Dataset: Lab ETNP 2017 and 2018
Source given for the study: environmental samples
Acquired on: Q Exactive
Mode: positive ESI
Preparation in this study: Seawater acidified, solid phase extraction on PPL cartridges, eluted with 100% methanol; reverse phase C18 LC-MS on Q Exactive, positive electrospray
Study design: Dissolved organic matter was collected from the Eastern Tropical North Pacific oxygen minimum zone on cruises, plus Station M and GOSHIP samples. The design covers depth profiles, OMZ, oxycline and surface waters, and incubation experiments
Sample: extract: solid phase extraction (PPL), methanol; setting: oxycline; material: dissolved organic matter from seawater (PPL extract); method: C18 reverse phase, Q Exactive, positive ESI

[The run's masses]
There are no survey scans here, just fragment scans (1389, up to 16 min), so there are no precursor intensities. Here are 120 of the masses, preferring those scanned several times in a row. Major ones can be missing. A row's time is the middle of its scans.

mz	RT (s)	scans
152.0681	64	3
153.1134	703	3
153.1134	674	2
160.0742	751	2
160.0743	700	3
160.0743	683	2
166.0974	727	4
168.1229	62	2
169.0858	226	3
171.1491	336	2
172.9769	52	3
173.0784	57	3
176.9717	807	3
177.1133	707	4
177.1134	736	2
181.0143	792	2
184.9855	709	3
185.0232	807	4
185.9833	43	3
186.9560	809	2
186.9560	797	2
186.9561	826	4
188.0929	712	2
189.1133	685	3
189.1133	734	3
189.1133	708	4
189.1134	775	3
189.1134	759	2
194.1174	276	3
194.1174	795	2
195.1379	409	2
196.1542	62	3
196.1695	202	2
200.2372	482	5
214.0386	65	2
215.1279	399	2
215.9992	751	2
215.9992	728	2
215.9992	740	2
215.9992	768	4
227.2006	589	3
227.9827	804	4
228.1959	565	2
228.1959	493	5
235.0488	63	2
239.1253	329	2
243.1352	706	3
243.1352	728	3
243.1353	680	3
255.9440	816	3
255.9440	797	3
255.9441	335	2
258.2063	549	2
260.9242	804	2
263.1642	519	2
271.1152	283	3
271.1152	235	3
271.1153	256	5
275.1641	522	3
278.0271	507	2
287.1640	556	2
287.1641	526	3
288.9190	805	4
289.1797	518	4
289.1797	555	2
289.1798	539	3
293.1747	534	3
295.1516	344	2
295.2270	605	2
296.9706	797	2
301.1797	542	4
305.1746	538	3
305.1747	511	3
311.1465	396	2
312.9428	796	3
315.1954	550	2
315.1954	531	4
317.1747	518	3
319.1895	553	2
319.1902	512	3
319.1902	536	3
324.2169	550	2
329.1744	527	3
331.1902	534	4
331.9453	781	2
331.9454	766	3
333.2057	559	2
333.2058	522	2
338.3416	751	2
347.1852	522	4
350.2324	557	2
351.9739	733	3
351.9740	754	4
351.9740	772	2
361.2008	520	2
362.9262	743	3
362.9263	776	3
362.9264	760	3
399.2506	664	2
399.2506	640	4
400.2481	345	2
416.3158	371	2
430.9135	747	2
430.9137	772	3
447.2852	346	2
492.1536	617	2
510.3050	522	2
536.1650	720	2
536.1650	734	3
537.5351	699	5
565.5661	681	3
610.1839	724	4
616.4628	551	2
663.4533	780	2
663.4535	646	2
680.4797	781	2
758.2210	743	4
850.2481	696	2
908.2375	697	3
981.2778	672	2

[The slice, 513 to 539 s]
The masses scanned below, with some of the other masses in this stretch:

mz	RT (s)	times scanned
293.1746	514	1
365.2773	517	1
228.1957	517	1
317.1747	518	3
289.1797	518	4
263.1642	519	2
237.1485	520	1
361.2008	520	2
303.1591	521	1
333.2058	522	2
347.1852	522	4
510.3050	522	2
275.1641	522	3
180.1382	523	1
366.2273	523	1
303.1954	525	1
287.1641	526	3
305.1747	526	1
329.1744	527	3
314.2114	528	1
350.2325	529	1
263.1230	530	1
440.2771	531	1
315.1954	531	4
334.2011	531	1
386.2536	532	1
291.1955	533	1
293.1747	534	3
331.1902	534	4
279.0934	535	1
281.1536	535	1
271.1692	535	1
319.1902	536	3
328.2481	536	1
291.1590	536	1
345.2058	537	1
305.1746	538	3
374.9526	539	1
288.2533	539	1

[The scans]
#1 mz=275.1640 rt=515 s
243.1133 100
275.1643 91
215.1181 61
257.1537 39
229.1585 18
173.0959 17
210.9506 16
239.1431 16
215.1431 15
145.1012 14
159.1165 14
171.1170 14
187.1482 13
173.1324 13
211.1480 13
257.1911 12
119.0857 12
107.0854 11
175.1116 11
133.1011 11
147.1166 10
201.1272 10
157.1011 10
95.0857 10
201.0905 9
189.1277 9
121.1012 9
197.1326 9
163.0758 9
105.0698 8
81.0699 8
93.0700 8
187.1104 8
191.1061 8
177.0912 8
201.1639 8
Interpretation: The ion is C17H23O3+.
Annotated peaks:
275.1643 C17H23O3+ (precursor)
257.1537 C17H21O2+
239.1431 C17H19O+
229.1585 C16H21O+
215.1431 C15H19O+
211.1480 C16H19+
201.1639 C15H21+
201.1272 C14H17O+
201.0905 C13H13O2+
197.1326 C15H17+
191.1061 C12H15O2+
189.1277 C13H17O+
187.1482 C14H19+
177.0912 C11H13O2+
175.1116 C12H15O+
173.1324 C13H17+
173.0959 C12H13O+
171.1170 C13H15+
163.0758 C10H11O2+
159.1165 C12H15+
157.1011 C12H13+
147.1166 C11H15+
145.1012 C11H13+
133.1011 C10H13+
121.1012 C9H13+
119.0857 C9H11+
107.0854 C8H11+
105.0698 C8H9+
95.0857 C7H11+
93.0700 C7H9+
81.0699 C6H9+

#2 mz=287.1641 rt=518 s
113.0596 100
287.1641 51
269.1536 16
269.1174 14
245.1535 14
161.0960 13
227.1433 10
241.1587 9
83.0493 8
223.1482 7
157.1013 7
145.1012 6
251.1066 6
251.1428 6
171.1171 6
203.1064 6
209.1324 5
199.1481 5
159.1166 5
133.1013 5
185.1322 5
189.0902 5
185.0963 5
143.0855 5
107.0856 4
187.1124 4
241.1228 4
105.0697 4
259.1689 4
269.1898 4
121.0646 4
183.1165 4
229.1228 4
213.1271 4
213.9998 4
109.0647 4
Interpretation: The ion is C18H23O3+.
Annotated peaks:
287.1641 C18H23O3+ (precursor)
269.1536 C18H21O2+
259.1689 C17H23O2+
251.1428 C18H19O+
245.1535 C16H21O2+
241.1587 C17H21O+
241.1228 C16H17O2+
227.1433 C16H19O+
223.1482 C17H19+
209.1324 C16H17+
203.1064 C13H15O2+
199.1481 C15H19+
189.0902 C12H13O2+
187.1124 C13H15O+
185.1322 C14H17+
185.0963 C13H13O+
171.1171 C13H15+
161.0960 C11H13O+
159.1166 C12H15+
157.1013 C12H13+
145.1012 C11H13+
143.0855 C11H11+
133.1013 C10H13+
113.0596 C6H9O2+
107.0856 C8H11+
105.0697 C8H9+
83.0493 C5H7O+

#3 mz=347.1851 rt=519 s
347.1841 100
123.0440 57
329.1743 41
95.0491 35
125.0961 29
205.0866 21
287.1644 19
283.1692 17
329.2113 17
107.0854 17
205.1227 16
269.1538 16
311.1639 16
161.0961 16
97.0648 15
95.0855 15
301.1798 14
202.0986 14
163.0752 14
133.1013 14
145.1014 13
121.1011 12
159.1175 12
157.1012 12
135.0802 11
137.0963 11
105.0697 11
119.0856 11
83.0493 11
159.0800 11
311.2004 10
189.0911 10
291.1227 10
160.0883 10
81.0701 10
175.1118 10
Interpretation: The ion is C20H27O5+.
Annotated peaks:
347.1841 C20H27O5+ (precursor)
329.1743 C20H25O4+
311.1639 C20H23O3+
301.1798 C19H25O3+
291.1227 C16H19O5+
287.1644 C18H23O3+
283.1692 C19H23O2+
269.1538 C18H21O2+
205.1227 C13H17O2+
205.0866 C12H13O3+
202.0986 C13H14O2+•
189.0911 C12H13O2+
175.1118 C12H15O+
163.0752 C10H11O2+
161.0961 C11H13O+
160.0883 C11H12O+•
159.1175 C12H15+
159.0800 C11H11O+
157.1012 C12H13+
145.1014 C11H13+
137.0963 C9H13O+
135.0802 C9H11O+
133.1013 C10H13+
125.0961 C8H13O+
123.0440 C7H7O2+
121.1011 C9H13+
119.0856 C9H11+
107.0854 C8H11+
105.0697 C8H9+
97.0648 C6H9O+
95.0855 C7H11+
95.0491 C6H7O+
83.0493 C5H7O+
81.0701 C6H9+

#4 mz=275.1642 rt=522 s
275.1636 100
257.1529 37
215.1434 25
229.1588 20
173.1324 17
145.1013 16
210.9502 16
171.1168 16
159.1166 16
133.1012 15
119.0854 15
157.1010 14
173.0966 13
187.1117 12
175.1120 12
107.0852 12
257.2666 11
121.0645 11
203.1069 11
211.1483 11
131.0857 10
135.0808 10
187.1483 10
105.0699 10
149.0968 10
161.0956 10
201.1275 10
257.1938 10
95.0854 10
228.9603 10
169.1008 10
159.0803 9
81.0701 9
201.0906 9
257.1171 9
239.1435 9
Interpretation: The ion is C17H23O3+.
Annotated peaks:
275.1636 C17H23O3+ (precursor)
257.1529 C17H21O2+
239.1435 C17H19O+
229.1588 C16H21O+
215.1434 C15H19O+
211.1483 C16H19+
203.1069 C13H15O2+
201.1275 C14H17O+
201.0906 C13H13O2+
187.1483 C14H19+
187.1117 C13H15O+
175.1120 C12H15O+
173.1324 C13H17+
173.0966 C12H13O+
171.1168 C13H15+
169.1008 C13H13+
161.0956 C11H13O+
159.1166 C12H15+
159.0803 C11H11O+
157.1010 C12H13+
149.0968 C10H13O+
145.1013 C11H13+
135.0808 C9H11O+
133.1012 C10H13+
131.0857 C10H11+
121.0645 C8H9O+
119.0854 C9H11+
107.0852 C8H11+
105.0699 C8H9+
95.0854 C7H11+
81.0701 C6H9+

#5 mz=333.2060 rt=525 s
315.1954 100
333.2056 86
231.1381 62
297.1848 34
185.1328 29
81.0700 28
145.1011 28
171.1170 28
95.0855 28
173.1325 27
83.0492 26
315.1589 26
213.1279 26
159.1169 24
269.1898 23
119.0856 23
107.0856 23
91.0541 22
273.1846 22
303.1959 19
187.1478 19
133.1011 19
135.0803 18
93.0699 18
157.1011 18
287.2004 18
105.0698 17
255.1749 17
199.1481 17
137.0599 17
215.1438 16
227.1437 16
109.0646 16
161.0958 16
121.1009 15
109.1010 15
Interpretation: The ion is C20H29O4+.
Annotated peaks:
333.2056 C20H29O4+ (precursor)
315.1954 C20H27O3+
303.1959 C19H27O3+
297.1848 C20H25O2+
287.2004 C19H27O2+
273.1846 C18H25O2+
269.1898 C19H25O+
255.1749 C18H23O+
231.1381 C15H19O2+
227.1437 C16H19O+
215.1438 C15H19O+
213.1279 C15H17O+
199.1481 C15H19+
187.1478 C14H19+
185.1328 C14H17+
173.1325 C13H17+
171.1170 C13H15+
161.0958 C11H13O+
159.1169 C12H15+
157.1011 C12H13+
145.1011 C11H13+
137.0599 C8H9O2+
135.0803 C9H11O+
133.1011 C10H13+
121.1009 C9H13+
119.0856 C9H11+
109.1010 C8H13+
109.0646 C7H9O+
107.0856 C8H11+
105.0698 C8H9+
95.0855 C7H11+
93.0699 C7H9+
91.0541 C7H7+
83.0492 C5H7O+
81.0700 C6H9+

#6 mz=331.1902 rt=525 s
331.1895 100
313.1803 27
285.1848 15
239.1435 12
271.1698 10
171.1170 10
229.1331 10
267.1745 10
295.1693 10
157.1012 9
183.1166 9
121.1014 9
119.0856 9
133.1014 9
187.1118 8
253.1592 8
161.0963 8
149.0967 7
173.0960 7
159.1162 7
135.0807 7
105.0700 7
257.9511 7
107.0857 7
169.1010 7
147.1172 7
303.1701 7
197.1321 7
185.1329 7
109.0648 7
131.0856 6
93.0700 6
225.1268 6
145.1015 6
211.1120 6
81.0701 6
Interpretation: The ion is C20H27O4+.
Annotated peaks:
331.1895 C20H27O4+ (precursor)
313.1803 C20H25O3+
295.1693 C20H23O2+
285.1848 C19H25O2+
271.1698 C18H23O2+
267.1745 C19H23O+
253.1592 C18H21O+
239.1435 C17H19O+
225.1268 C16H17O+
211.1120 C15H15O+
197.1321 C15H17+
187.1118 C13H15O+
185.1329 C14H17+
183.1166 C14H15+
173.0960 C12H13O+
171.1170 C13H15+
169.1010 C13H13+
161.0963 C11H13O+
159.1162 C12H15+
157.1012 C12H13+
149.0967 C10H13O+
147.1172 C11H15+
145.1015 C11H13+
135.0807 C9H11O+
133.1014 C10H13+
131.0856 C10H11+
121.1014 C9H13+
119.0856 C9H11+
109.0648 C7H9O+
107.0857 C8H11+
105.0700 C8H9+
93.0700 C7H9+
81.0701 C6H9+

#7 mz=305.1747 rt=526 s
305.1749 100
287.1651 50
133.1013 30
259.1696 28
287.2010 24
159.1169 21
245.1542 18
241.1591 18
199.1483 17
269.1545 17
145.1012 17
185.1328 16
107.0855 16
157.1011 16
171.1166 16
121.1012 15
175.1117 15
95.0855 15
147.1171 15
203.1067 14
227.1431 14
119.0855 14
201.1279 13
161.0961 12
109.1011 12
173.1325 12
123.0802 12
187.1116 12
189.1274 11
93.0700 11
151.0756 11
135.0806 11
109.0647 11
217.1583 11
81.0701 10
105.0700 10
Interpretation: The ion is C18H25O4+.
Chance of each structure for C18H24O4 [M+H]+:
C=C1CCC(C2CC(=O)OC2=O)C(=O)CCC2C1CC2(C)C (0.08)
CC(C=CC1(O)C(C)=C(C2CC2)C(=O)CC1(C)C)=CC(=O)O (0.06)
something else (0.86)
Annotated peaks:
305.1749 C18H25O4+ (precursor)
287.1651 C18H23O3+
269.1545 C18H21O2+
259.1696 C17H23O2+
245.1542 C16H21O2+
241.1591 C17H21O+
227.1431 C16H19O+
217.1583 C15H21O+
203.1067 C13H15O2+
201.1279 C14H17O+
199.1483 C15H19+
189.1274 C13H17O+
187.1116 C13H15O+
185.1328 C14H17+
175.1117 C12H15O+
173.1325 C13H17+
171.1166 C13H15+
161.0961 C11H13O+
159.1169 C12H15+
157.1011 C12H13+
151.0756 C9H11O2+
147.1171 C11H15+
145.1012 C11H13+
135.0806 C9H11O+
133.1013 C10H13+
123.0802 C8H11O+
121.1012 C9H13+
119.0855 C9H11+
109.1011 C8H13+
109.0647 C7H9O+
107.0855 C8H11+
105.0700 C8H9+
95.0855 C7H11+
93.0700 C7H9+
81.0701 C6H9+

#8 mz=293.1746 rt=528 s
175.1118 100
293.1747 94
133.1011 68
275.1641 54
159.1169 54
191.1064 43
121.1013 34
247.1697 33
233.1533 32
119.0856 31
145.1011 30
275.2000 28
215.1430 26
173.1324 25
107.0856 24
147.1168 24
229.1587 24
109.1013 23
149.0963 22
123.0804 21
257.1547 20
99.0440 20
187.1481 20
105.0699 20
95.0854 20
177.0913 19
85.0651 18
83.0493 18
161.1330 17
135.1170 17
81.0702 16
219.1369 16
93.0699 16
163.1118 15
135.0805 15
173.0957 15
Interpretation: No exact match. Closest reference: Dihydroartemisinin, CC1CCC2C(C)C(O)OC3OC4(C)CCC1C32OO4 ([M+H-H2O]+ 267.1591), shifted by +26.0157 (+C2H2). (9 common, 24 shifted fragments) That gives C17H25O4+. The scaffold is a hypothesis.
Annotated peaks:
293.1747 C17H25O4+ (precursor)
275.1641 C17H23O3+
247.1697 C16H23O2+
233.1533 C15H21O2+
229.1587 C16H21O+
215.1430 C15H19O+
191.1064 C12H15O2+
187.1481 C14H19+
177.0913 C11H13O2+
175.1118 C12H15O+
173.1324 C13H17+
173.0957 C12H13O+
163.1118 C11H15O+
161.1330 C12H17+
159.1169 C12H15+
149.0963 C10H13O+
147.1168 C11H15+
145.1011 C11H13+
135.1170 C10H15+
135.0805 C9H11O+
133.1011 C10H13+
123.0804 C8H11O+
121.1013 C9H13+
119.0856 C9H11+
107.0856 C8H11+
105.0699 C8H9+
95.0854 C7H11+
93.0699 C7H9+
85.0651 C5H9O+
81.0702 C6H9+

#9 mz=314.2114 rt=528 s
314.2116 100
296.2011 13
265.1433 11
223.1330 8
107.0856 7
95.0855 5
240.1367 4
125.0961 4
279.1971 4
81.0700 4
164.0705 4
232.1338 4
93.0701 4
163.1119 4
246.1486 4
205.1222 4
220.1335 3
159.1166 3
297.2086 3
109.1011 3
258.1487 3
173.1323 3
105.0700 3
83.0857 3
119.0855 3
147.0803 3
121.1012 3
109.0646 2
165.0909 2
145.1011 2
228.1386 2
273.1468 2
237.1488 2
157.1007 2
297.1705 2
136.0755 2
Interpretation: Ion formula probably C20H28NO2+.
Annotated peaks:
314.2116 C20H28NO2+ (precursor)
297.2086 C20H27NO+•
296.2011 C20H26NO+
258.1487 C16H20NO2+
246.1486 C15H20NO2+
232.1338 C14H18NO2+
228.1386 C15H18NO+
220.1335 C13H18NO2+
205.1222 C13H17O2+
173.1323 C13H17+
165.0909 C10H13O2+
164.0705 C9H10NO2+
163.1119 C11H15O+
159.1166 C12H15+
157.1007 C12H13+
147.0803 C10H11O+
145.1011 C11H13+
136.0755 C8H10NO+
125.0961 C8H13O+
121.1012 C9H13+
119.0855 C9H11+
109.1011 C8H13+
109.0646 C7H9O+
107.0856 C8H11+
105.0700 C8H9+
95.0855 C7H11+
93.0701 C7H9+
83.0857 C6H11+
81.0700 C6H9+

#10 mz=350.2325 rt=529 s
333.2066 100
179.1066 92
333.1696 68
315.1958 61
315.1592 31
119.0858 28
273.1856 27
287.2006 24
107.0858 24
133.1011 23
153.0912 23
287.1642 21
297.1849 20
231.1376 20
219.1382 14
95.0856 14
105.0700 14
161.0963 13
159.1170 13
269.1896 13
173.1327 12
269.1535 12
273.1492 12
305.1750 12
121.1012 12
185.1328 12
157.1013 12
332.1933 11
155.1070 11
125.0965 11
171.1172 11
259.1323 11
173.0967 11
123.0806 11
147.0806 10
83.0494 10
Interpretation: Ion C20H32NO4+, likely [M+NH4]+ of C20H28O4; structure open.
Annotated peaks:
333.2066 C20H29O4+
315.1958 C20H27O3+
305.1750 C18H25O4+
297.1849 C20H25O2+
287.2006 C19H27O2+
287.1642 C18H23O3+
273.1856 C18H25O2+
273.1492 C17H21O3+
269.1896 C19H25O+
269.1535 C18H21O2+
231.1376 C15H19O2+
219.1382 C14H19O2+
185.1328 C14H17+
179.1066 C11H15O2+
173.1327 C13H17+
173.0967 C12H13O+
171.1172 C13H15+
161.0963 C11H13O+
159.1170 C12H15+
157.1013 C12H13+
155.1070 C9H15O2+
153.0912 C9H13O2+
147.0806 C10H11O+
133.1011 C10H13+
125.0965 C8H13O+
123.0806 C8H11O+
121.1012 C9H13+
119.0858 C9H11+
107.0858 C8H11+
105.0700 C8H9+
95.0856 C7H11+
83.0494 C5H7O+

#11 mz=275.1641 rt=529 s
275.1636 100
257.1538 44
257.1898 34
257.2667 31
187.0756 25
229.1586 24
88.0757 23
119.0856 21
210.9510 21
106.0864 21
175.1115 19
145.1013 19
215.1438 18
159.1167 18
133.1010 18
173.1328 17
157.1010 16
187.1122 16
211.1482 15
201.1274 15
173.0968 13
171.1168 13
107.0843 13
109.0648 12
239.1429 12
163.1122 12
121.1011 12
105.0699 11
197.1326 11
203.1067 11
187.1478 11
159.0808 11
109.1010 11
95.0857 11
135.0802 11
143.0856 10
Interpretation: The ion is C17H23O3+.
Annotated peaks:
275.1636 C17H23O3+ (precursor)
257.1538 C17H21O2+
239.1429 C17H19O+
229.1586 C16H21O+
215.1438 C15H19O+
211.1482 C16H19+
203.1067 C13H15O2+
201.1274 C14H17O+
197.1326 C15H17+
187.1478 C14H19+
187.1122 C13H15O+
187.0756 C12H11O2+
175.1115 C12H15O+
173.1328 C13H17+
173.0968 C12H13O+
171.1168 C13H15+
163.1122 C11H15O+
159.1167 C12H15+
159.0808 C11H11O+
157.1010 C12H13+
145.1013 C11H13+
143.0856 C11H11+
135.0802 C9H11O+
133.1010 C10H13+
121.1011 C9H13+
119.0856 C9H11+
109.1010 C8H13+
109.0648 C7H9O+
105.0699 C8H9+
95.0857 C7H11+

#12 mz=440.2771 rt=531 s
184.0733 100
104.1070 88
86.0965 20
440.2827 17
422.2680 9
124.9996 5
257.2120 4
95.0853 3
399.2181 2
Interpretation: Lipid: LPC 12:0 (C20H42NO7P, [M+H]+). The spectrum gives chain length, not branching or attachment site.
Annotated peaks:
422.2680 C20H41NO6P+
257.2120 C15H29O3+
184.0733 C5H15NO4P+
124.9996 C2H6O4P+
104.1070 C5H14NO+
86.0965 C5H12N+

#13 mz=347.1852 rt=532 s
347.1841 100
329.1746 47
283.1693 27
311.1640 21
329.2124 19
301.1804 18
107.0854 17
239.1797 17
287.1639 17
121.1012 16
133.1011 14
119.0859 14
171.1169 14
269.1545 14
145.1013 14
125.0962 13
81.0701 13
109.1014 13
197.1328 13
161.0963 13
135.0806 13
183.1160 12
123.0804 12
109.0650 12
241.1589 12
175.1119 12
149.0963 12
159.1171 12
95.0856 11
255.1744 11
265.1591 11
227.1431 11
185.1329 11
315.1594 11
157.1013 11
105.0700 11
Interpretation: The ion is C20H27O5+.
Annotated peaks:
347.1841 C20H27O5+ (precursor)
329.1746 C20H25O4+
315.1594 C19H23O4+
311.1640 C20H23O3+
301.1804 C19H25O3+
287.1639 C18H23O3+
283.1693 C19H23O2+
269.1545 C18H21O2+
265.1591 C19H21O+
255.1744 C18H23O+
241.1589 C17H21O+
239.1797 C18H23+
227.1431 C16H19O+
197.1328 C15H17+
185.1329 C14H17+
183.1160 C14H15+
175.1119 C12H15O+
171.1169 C13H15+
161.0963 C11H13O+
159.1171 C12H15+
157.1013 C12H13+
149.0963 C10H13O+
145.1013 C11H13+
135.0806 C9H11O+
133.1011 C10H13+
125.0962 C8H13O+
123.0804 C8H11O+
121.1012 C9H13+
119.0859 C9H11+
109.1014 C8H13+
109.0650 C7H9O+
107.0854 C8H11+
105.0700 C8H9+
95.0856 C7H11+
81.0701 C6H9+

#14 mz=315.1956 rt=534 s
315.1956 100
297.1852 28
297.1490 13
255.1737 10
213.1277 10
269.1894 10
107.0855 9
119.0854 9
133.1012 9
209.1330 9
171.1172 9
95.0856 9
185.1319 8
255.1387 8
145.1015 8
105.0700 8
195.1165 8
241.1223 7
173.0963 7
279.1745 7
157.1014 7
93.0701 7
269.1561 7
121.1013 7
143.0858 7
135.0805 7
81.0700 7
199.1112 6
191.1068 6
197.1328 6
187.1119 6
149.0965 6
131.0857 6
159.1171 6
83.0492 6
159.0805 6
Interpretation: Comes out with scan 10, and together they fit one molecule, C20H28O4, as [M+NH4]+ there and [M+H-H2O]+ here. The ion is then C20H27O3+.
Chance of each structure for C20H26O3 [M+H]+:
4-Oxoretinoic acid, CC(C=CC1=C(C)C(=O)CCC1(C)C)=CC=CC(C)=CC(=O)O (0.14)
something else (0.86)
Annotated peaks:
315.1956 C20H27O3+ (precursor)
297.1852 C20H25O2+
279.1745 C20H23O+
269.1894 C19H25O+
255.1737 C18H23O+
255.1387 C17H19O2+
241.1223 C16H17O2+
213.1277 C15H17O+
209.1330 C16H17+
199.1112 C14H15O+
197.1328 C15H17+
195.1165 C15H15+
191.1068 C12H15O2+
187.1119 C13H15O+
185.1319 C14H17+
173.0963 C12H13O+
171.1172 C13H15+
159.1171 C12H15+
159.0805 C11H11O+
157.1014 C12H13+
149.0965 C10H13O+
145.1015 C11H13+
143.0858 C11H11+
135.0805 C9H11O+
133.1012 C10H13+
131.0857 C10H11+
121.1013 C9H13+
119.0854 C9H11+
107.0855 C8H11+
105.0700 C8H9+
95.0856 C7H11+
93.0701 C7H9+
83.0492 C5H7O+
81.0700 C6H9+

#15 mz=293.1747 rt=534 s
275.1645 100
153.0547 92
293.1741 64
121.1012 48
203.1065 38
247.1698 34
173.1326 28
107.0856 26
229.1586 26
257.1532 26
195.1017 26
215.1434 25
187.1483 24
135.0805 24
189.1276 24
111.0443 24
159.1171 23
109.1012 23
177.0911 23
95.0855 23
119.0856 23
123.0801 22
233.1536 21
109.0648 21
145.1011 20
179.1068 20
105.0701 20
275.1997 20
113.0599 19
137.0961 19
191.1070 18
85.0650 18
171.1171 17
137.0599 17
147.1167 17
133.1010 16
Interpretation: The ion is C17H25O4+.
Annotated peaks:
293.1741 C17H25O4+ (precursor)
275.1645 C17H23O3+
257.1532 C17H21O2+
247.1698 C16H23O2+
233.1536 C15H21O2+
229.1586 C16H21O+
215.1434 C15H19O+
203.1065 C13H15O2+
195.1017 C11H15O3+
191.1070 C12H15O2+
189.1276 C13H17O+
187.1483 C14H19+
179.1068 C11H15O2+
177.0911 C11H13O2+
173.1326 C13H17+
171.1171 C13H15+
159.1171 C12H15+
153.0547 C8H9O3+
147.1167 C11H15+
145.1011 C11H13+
137.0961 C9H13O+
137.0599 C8H9O2+
135.0805 C9H11O+
133.1010 C10H13+
123.0801 C8H11O+
121.1012 C9H13+
119.0856 C9H11+
113.0599 C6H9O2+
111.0443 C6H7O2+
109.1012 C8H13+
109.0648 C7H9O+
107.0856 C8H11+
105.0701 C8H9+
95.0855 C7H11+
85.0650 C5H9O+

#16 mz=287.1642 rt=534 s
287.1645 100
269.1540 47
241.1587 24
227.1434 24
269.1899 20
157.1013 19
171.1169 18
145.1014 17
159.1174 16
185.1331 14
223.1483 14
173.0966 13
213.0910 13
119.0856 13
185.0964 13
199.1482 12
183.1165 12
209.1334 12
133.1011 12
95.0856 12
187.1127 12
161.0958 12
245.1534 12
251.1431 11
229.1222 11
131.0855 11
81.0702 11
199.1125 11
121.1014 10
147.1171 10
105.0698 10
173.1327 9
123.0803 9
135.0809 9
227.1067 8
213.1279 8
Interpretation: The ion is C18H23O3+.
Annotated peaks:
287.1645 C18H23O3+ (precursor)
269.1540 C18H21O2+
251.1431 C18H19O+
245.1534 C16H21O2+
241.1587 C17H21O+
229.1222 C15H17O2+
227.1434 C16H19O+
227.1067 C15H15O2+
223.1483 C17H19+
213.1279 C15H17O+
213.0910 C14H13O2+
209.1334 C16H17+
199.1482 C15H19+
199.1125 C14H15O+
187.1127 C13H15O+
185.1331 C14H17+
185.0964 C13H13O+
183.1165 C14H15+
173.1327 C13H17+
173.0966 C12H13O+
171.1169 C13H15+
161.0958 C11H13O+
159.1174 C12H15+
157.1013 C12H13+
147.1171 C11H15+
145.1014 C11H13+
135.0809 C9H11O+
133.1011 C10H13+
131.0855 C10H11+
123.0803 C8H11O+
121.1014 C9H13+
119.0856 C9H11+
105.0698 C8H9+
95.0856 C7H11+
81.0702 C6H9+

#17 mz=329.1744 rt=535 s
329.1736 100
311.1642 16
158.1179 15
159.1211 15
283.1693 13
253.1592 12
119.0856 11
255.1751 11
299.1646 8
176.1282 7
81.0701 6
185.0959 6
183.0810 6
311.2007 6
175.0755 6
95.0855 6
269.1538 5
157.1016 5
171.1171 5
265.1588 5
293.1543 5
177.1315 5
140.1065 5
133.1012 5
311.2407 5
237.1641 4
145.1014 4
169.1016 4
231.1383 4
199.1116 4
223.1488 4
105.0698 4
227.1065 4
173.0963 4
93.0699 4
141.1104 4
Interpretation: The ion is C20H25O4+.
Chance of each structure for C20H26O5 [M+H-H2O]+:
C=C1C(=O)C23COC4CC(=O)C(C)(C)C5C(O)OCC45C2CCC1C3 (0.16)
something else (0.84)
Annotated peaks:
329.1736 C20H25O4+ (precursor)
311.1642 C20H23O3+
299.1646 C19H23O3+
293.1543 C20H21O2+
283.1693 C19H23O2+
269.1538 C18H21O2+
265.1588 C19H21O+
255.1751 C18H23O+
253.1592 C18H21O+
237.1641 C18H21+
231.1383 C15H19O2+
227.1065 C15H15O2+
223.1488 C17H19+
199.1116 C14H15O+
185.0959 C13H13O+
183.0810 C13H11O+
175.0755 C11H11O2+
173.0963 C12H13O+
171.1171 C13H15+
169.1016 C13H13+
157.1016 C12H13+
145.1014 C11H13+
133.1012 C10H13+
119.0856 C9H11+
105.0698 C8H9+
95.0855 C7H11+
93.0699 C7H9+
81.0701 C6H9+

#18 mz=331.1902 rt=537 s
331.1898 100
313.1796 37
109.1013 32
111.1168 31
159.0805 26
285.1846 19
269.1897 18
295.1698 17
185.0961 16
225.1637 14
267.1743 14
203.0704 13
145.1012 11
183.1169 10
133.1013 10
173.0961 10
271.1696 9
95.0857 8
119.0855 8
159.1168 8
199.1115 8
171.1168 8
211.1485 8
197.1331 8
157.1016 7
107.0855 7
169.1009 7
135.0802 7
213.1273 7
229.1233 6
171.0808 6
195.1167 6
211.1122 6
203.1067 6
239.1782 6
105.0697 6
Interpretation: The ion is C20H27O4+.
Annotated peaks:
331.1898 C20H27O4+ (precursor)
313.1796 C20H25O3+
295.1698 C20H23O2+
285.1846 C19H25O2+
271.1696 C18H23O2+
269.1897 C19H25O+
267.1743 C19H23O+
229.1233 C15H17O2+
225.1637 C17H21+
213.1273 C15H17O+
211.1485 C16H19+
211.1122 C15H15O+
203.1067 C13H15O2+
203.0704 C12H11O3+
199.1115 C14H15O+
197.1331 C15H17+
195.1167 C15H15+
185.0961 C13H13O+
183.1169 C14H15+
173.0961 C12H13O+
171.1168 C13H15+
171.0808 C12H11O+
169.1009 C13H13+
159.1168 C12H15+
159.0805 C11H11O+
157.1016 C12H13+
145.1012 C11H13+
135.0802 C9H11O+
133.1013 C10H13+
119.0855 C9H11+
111.1168 C8H15+
109.1013 C8H13+
107.0855 C8H11+
105.0697 C8H9+
95.0857 C7H11+

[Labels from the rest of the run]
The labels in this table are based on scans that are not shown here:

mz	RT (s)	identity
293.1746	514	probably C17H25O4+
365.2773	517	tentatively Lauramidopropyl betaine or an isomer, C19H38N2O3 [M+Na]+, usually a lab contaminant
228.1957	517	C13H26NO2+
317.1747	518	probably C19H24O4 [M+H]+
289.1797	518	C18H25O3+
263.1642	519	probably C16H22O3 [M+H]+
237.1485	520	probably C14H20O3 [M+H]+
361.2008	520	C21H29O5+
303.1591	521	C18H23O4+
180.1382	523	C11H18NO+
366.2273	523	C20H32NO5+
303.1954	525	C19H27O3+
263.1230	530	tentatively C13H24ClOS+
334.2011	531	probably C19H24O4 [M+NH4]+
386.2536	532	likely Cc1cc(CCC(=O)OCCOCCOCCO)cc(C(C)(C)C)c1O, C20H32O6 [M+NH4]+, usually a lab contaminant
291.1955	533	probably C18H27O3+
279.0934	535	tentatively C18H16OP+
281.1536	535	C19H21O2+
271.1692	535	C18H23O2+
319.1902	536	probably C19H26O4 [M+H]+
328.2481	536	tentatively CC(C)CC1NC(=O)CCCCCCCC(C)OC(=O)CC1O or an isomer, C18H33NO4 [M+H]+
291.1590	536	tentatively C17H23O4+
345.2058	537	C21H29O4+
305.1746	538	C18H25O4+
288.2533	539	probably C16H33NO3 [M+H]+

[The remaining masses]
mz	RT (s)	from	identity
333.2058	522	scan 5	C20H29O4+
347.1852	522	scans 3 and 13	C20H27O5+
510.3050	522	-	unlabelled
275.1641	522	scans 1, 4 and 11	C17H23O3+
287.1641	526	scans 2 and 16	C18H23O3+
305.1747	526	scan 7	C18H25O4+
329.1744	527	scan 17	C20H25O4+
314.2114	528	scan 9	tentatively C20H28NO2+
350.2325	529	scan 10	probably C20H28O4 [M+NH4]+
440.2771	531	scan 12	LPC 12:0, C20H42NO7P [M+H]+
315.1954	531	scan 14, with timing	probably [M+H-H2O]+ of the molecule that gives 350.2325 (C20H28O4)
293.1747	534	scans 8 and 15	C17H25O4+
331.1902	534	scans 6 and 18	C20H27O4+
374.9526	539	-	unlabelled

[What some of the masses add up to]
- At 529 s, 2 masses probably come from one molecule, C20H28O4: 350.2325 [M+NH4]+ and 315.1954 [M+H-H2O]+.